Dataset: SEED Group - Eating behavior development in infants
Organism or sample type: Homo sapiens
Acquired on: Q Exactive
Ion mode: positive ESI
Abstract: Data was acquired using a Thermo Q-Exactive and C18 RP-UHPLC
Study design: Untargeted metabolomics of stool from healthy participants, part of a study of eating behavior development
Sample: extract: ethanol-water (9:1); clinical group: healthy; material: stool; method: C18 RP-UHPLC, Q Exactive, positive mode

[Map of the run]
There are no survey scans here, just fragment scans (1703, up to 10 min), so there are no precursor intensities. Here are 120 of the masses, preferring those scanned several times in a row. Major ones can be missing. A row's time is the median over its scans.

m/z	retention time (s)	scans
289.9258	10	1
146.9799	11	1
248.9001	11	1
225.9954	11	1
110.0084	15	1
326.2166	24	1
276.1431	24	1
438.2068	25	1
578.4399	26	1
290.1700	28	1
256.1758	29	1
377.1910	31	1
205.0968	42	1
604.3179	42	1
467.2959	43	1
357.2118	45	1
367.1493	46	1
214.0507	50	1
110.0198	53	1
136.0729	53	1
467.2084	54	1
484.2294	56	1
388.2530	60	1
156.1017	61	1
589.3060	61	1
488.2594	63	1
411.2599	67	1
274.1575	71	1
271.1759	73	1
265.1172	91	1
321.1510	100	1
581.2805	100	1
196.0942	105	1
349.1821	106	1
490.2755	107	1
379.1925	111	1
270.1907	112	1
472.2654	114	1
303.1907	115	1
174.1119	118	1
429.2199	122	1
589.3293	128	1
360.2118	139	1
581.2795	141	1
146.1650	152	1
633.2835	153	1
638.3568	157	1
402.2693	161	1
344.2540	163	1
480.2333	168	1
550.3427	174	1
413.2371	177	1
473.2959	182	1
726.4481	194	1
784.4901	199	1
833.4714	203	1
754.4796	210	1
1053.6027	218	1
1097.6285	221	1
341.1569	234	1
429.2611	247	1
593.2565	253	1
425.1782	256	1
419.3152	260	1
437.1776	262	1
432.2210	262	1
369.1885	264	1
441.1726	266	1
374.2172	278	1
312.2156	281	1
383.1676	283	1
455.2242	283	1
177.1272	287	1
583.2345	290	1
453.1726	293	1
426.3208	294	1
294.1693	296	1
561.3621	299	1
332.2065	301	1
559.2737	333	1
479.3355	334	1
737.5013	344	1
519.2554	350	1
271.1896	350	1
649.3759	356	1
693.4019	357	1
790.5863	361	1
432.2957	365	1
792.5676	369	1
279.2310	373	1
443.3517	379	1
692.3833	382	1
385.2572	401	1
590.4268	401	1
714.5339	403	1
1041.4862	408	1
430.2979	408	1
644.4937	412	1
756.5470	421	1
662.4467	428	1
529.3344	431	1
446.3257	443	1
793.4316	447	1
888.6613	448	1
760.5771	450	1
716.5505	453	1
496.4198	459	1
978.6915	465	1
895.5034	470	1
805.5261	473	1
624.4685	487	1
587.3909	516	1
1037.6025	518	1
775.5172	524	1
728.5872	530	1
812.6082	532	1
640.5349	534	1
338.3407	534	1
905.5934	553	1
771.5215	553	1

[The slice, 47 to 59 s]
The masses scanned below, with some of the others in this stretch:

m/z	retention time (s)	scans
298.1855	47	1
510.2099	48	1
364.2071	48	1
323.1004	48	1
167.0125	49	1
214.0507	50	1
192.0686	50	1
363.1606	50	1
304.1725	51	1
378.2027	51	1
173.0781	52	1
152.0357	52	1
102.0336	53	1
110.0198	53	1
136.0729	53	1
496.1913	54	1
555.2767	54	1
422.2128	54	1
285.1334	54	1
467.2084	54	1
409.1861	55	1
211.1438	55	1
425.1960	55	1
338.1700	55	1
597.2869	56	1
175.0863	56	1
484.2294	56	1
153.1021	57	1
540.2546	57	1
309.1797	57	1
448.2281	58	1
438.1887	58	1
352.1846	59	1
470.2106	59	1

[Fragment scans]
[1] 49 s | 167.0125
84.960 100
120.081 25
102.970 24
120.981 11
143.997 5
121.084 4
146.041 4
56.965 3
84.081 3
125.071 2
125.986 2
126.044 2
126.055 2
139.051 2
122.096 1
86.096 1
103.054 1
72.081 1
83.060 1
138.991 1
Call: Probably not a sample metabolite as such: calcium adduct ion, CaC5H7N2O2+. Confidence 0.86.

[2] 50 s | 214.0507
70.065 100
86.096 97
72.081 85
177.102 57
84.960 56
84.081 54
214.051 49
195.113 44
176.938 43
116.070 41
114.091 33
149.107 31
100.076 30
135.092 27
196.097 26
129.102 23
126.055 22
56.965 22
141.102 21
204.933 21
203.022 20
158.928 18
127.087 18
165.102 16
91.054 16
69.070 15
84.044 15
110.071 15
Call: [M+Na]+ of C7H13NO3S, probably N-acetyl-dl-methionine, CSCCC(NC(C)=O)C(=O)O. Confidence 0.85. Class: Carboxylic acids and derivatives. This ion alone may not settle the call.

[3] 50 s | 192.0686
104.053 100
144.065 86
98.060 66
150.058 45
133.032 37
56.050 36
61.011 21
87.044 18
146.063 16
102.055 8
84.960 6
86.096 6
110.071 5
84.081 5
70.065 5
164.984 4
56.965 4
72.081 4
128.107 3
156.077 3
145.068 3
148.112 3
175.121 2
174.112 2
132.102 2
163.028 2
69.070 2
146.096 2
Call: Elutes with scan 2, and the two masses fit one molecule, C7H13NO3S, as [M+Na]+ there and [M+H]+ here. [M+H]+, C7H13NO3S, CSCCC(N=C(C)O)C(=O)O, N-acetyl-dl-methionine [level 2] The spectrum does not separate it from CCCC(=O)NC(CS)C(=O)O. Class: Organic acids and derivatives > Carboxylic acids and derivatives.

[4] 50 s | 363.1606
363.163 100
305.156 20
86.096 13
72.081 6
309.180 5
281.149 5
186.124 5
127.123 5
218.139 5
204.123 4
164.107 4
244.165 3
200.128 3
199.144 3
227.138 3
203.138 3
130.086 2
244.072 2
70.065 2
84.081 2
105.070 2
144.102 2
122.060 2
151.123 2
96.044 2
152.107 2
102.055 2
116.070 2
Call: Fragments with one fitting formula: 127.123 C7H15N2+, 86.096 C5H12N+, 84.081 C5H10N+, 72.081 C4H10N+, 70.065 C4H8N+.

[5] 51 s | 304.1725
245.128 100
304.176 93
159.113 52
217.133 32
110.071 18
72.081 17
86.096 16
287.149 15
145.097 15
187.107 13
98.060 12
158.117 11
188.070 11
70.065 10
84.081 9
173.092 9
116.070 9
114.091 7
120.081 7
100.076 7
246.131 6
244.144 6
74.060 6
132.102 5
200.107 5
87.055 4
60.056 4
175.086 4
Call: Fragments with one fitting formula: 145.097 C6H13N2O2+, 86.096 C5H12N+, 84.081 C5H10N+, 72.081 C4H10N+, 70.065 C4H8N+.

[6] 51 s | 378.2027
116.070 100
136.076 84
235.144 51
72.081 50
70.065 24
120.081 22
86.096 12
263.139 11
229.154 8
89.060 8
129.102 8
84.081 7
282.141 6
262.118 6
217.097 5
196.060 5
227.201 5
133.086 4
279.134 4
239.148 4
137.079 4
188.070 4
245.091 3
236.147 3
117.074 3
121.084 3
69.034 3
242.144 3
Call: Likely formula C19H27N3O5 ([M+H]+, ion C19H28N3O5+). Confidence 0.96. Class: Carboxylic acids and derivatives.
Chance of each structure for C19H27N3O5 [M+H]+:
  Val-Tyr-Pro, CC(C)C(N)C(=O)NC(Cc1ccc(O)cc1)C(=O)N1CCCC1C(=O)O (0.27)
  Tyr-Val-Pro, CC(C)C(NC(=O)C(N)Cc1ccc(O)cc1)C(=O)N1CCCC1C(=O)O (0.20)
  none of these (0.53)

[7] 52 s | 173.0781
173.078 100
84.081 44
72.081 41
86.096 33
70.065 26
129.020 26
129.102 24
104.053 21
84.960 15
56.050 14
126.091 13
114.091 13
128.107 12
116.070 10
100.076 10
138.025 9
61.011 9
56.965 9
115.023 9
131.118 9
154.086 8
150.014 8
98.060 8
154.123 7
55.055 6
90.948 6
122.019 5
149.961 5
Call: Fragments with one fitting formula: 116.070 C5H10NO2+, 70.065 C4H8N+.

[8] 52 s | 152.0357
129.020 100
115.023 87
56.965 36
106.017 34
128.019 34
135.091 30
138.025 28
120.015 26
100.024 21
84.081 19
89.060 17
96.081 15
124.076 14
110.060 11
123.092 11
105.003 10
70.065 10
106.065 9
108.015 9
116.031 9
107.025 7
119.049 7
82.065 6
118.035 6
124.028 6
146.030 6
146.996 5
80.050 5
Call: Fragments with one fitting formula: 89.060 C4H9O2+, 80.050 C5H6N+.

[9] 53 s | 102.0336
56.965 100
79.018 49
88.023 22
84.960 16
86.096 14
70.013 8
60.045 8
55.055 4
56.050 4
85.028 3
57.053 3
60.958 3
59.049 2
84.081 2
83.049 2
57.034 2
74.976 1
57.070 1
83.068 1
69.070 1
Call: Not annotated.

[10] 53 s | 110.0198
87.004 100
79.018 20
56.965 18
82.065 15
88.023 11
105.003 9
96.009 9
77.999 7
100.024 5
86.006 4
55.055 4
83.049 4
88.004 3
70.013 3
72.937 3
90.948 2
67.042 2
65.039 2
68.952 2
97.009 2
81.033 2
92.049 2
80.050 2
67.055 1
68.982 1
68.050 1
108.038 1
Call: Likely inorganic or metal-containing ion. A better scan would help confirm this. Confidence 0.89.

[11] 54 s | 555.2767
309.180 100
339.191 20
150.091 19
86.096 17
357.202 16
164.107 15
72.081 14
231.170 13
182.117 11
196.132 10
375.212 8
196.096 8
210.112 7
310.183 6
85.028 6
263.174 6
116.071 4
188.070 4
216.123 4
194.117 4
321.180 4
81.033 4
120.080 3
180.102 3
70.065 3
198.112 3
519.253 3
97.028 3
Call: Neutral losses: C12H20O10 to 231.170. Fragments with one fitting formula: 86.096 C5H12N+, 85.028 C4H5O2+, 72.081 C4H10N+.

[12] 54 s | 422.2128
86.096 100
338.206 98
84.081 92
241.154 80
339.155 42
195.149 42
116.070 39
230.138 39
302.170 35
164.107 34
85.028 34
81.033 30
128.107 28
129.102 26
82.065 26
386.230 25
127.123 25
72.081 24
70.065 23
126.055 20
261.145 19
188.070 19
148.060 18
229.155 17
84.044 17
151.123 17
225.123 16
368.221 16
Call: Candidate ion formulas, none certain: C17H32N3O9+ 0.09. Fragments with one fitting formula: 116.070 C5H10NO2+, 86.096 C5H12N+, 85.028 C4H5O2+, 84.081 C5H10N+, 82.065 C5H8N+.

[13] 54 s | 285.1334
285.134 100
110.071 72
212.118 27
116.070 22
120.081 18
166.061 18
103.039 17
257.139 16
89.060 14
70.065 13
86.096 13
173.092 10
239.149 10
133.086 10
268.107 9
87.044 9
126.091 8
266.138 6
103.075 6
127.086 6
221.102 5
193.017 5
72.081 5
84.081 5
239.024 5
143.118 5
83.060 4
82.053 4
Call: Likely formula C15H16N4O2 ([M+H]+, ion C15H17N4O2+). Confidence 0.81. Class: Carboxylic acids and derivatives. A better scan would help confirm this.
Chance of each structure:
  CYCLO(-HIS-PHE), O=C1NC(Cc2cnc[nH]2)C(=O)NC1Cc1ccccc1 as [M+H]+ (0.38)
  Phe-his, NC(Cc1ccccc1)C(=O)NC(Cc1cnc[nH]1)C(=O)O as [M+H-H2O]+ (0.03)
  none of these (0.59)

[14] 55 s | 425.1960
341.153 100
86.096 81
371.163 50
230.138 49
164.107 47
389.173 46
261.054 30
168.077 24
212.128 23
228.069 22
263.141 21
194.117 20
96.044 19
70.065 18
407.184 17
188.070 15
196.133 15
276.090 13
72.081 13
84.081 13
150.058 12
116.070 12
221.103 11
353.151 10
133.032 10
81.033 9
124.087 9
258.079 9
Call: Ion formula probably C17H33N2O8S+. Confidence 0.57.

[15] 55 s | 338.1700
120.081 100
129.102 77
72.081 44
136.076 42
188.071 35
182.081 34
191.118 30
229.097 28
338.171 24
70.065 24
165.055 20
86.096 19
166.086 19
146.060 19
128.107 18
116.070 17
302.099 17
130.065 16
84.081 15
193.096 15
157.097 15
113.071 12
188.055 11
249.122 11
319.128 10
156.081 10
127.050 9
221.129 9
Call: Ion formula probably C16H24N3O5+. Confidence 0.67.
Chance of each structure for C16H23N3O5 [M+H]+:
  Gly-Val-Tyr, CC(C)C(NC(=O)CN)C(=O)NC(Cc1ccc(O)cc1)C(=O)O (0.21)
  Val-Gly-Tyr, CC(C)C(N)C(=O)NCC(=O)NC(Cc1ccc(O)cc1)C(=O)O (0.05)
  none of these (0.74)

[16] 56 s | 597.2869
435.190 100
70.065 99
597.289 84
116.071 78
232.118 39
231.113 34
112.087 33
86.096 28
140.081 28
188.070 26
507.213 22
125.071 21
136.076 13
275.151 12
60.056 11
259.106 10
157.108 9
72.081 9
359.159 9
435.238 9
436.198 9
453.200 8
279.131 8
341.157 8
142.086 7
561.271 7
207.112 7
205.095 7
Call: Likely formula C26H40N6O10 ([M+H]+, ion C26H41N6O10+). Confidence 0.87. Class: Carboxylic acids and derivatives.

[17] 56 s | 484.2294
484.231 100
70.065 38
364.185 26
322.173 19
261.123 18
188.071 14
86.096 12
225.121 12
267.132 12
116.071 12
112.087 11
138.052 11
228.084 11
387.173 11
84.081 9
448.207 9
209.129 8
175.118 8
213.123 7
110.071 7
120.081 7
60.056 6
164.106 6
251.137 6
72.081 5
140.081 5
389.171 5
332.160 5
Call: Neutral losses: 2 H2O to 448.207. Fragments with one fitting formula: 116.071 C5H10NO2+, 112.087 C5H10N3+, 86.096 C5H12N+, 84.081 C5H10N+, 70.065 C4H8N+.

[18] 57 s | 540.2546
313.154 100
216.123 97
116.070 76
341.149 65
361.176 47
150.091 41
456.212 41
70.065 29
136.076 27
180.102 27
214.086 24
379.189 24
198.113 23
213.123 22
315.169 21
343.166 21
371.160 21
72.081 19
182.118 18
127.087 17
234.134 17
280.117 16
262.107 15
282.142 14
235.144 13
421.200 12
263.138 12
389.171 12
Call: Likely formula C25H37N3O10 ([M+H]+, ion C25H38N3O10+). Confidence 0.89. Class: Carboxylic acids and derivatives.
Chance of each structure for C25H37N3O10 [M+H]+:
  CC(C)C(NCC(=O)C(O)C(O)C(O)CO)C(=O)NC(Cc1ccc(O)cc1)C(=O)N1CCCC1C(=O)O (in silico) (0.11)
  CC(C)C(NC(=O)C(Cc1ccc(O)cc1)NCC(=O)C(O)C(O)C(O)CO)C(=O)N1CCCC1C(=O)O (in silico) (0.06)
  none of these (0.83)

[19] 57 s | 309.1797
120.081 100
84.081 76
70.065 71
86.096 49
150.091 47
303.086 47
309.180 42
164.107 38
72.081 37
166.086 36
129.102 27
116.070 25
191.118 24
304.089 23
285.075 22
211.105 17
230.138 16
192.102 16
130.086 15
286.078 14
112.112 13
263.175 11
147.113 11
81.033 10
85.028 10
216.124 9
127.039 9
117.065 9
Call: Likely formula C16H24N2O4 ([M+H]+, ion C16H25N2O4+). Confidence 0.85.
Chance of each structure for C16H24N2O4 [M+H]+:
  Bestatin, CC(C)CC(NC(=O)C(O)C(N)Cc1ccccc1)C(=O)O (0.17)
  none of these (0.83)

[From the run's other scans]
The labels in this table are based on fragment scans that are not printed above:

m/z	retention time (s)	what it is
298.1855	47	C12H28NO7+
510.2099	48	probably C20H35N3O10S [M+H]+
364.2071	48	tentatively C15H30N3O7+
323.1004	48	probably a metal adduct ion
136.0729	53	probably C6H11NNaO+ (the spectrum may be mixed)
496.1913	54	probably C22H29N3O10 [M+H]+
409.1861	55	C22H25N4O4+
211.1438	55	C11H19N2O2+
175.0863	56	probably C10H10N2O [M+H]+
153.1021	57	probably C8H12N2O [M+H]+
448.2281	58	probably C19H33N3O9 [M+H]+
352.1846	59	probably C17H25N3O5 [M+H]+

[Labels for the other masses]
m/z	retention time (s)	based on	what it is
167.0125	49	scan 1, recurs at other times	probably a calcium adduct ion (perhaps background, or a peak's tail)
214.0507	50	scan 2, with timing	probably [M+Na]+ of the molecule that gives 192.0686 (putatively N-acetyl-dl-methionine or an isomer)
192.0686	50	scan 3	putatively N-acetyl-dl-methionine or an isomer, C7H13NO3S [M+H]+
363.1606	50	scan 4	no label
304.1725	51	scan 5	no label
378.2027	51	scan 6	probably C19H27N3O5 [M+H]+
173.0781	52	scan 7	no label
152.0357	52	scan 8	no label
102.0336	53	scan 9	no label
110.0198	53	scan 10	probably an inorganic or metal-containing ion
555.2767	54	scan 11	no label
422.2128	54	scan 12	no label
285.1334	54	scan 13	probably C15H16N4O2 [M+H]+
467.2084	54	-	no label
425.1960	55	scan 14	tentatively C17H33N2O8S+
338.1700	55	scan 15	tentatively C16H24N3O5+
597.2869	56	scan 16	probably C26H40N6O10 [M+H]+
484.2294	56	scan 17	no label
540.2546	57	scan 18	probably C25H37N3O10 [M+H]+
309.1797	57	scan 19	probably C16H24N2O4 [M+H]+
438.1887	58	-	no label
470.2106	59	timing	probably [M+Na]+ of the molecule that gives 448.2281 (C19H33N3O9)

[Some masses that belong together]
- At 50 s, 2 masses probably come from one molecule, putatively N-acetyl-dl-methionine or an isomer (C7H13NO3S): 192.0686 [M+H]+ and 214.0507 [M+Na]+.
- At 58 s, 2 masses probably come from one molecule, C19H33N3O9: 448.2281 [M+H]+ and 470.2106 [M+Na]+.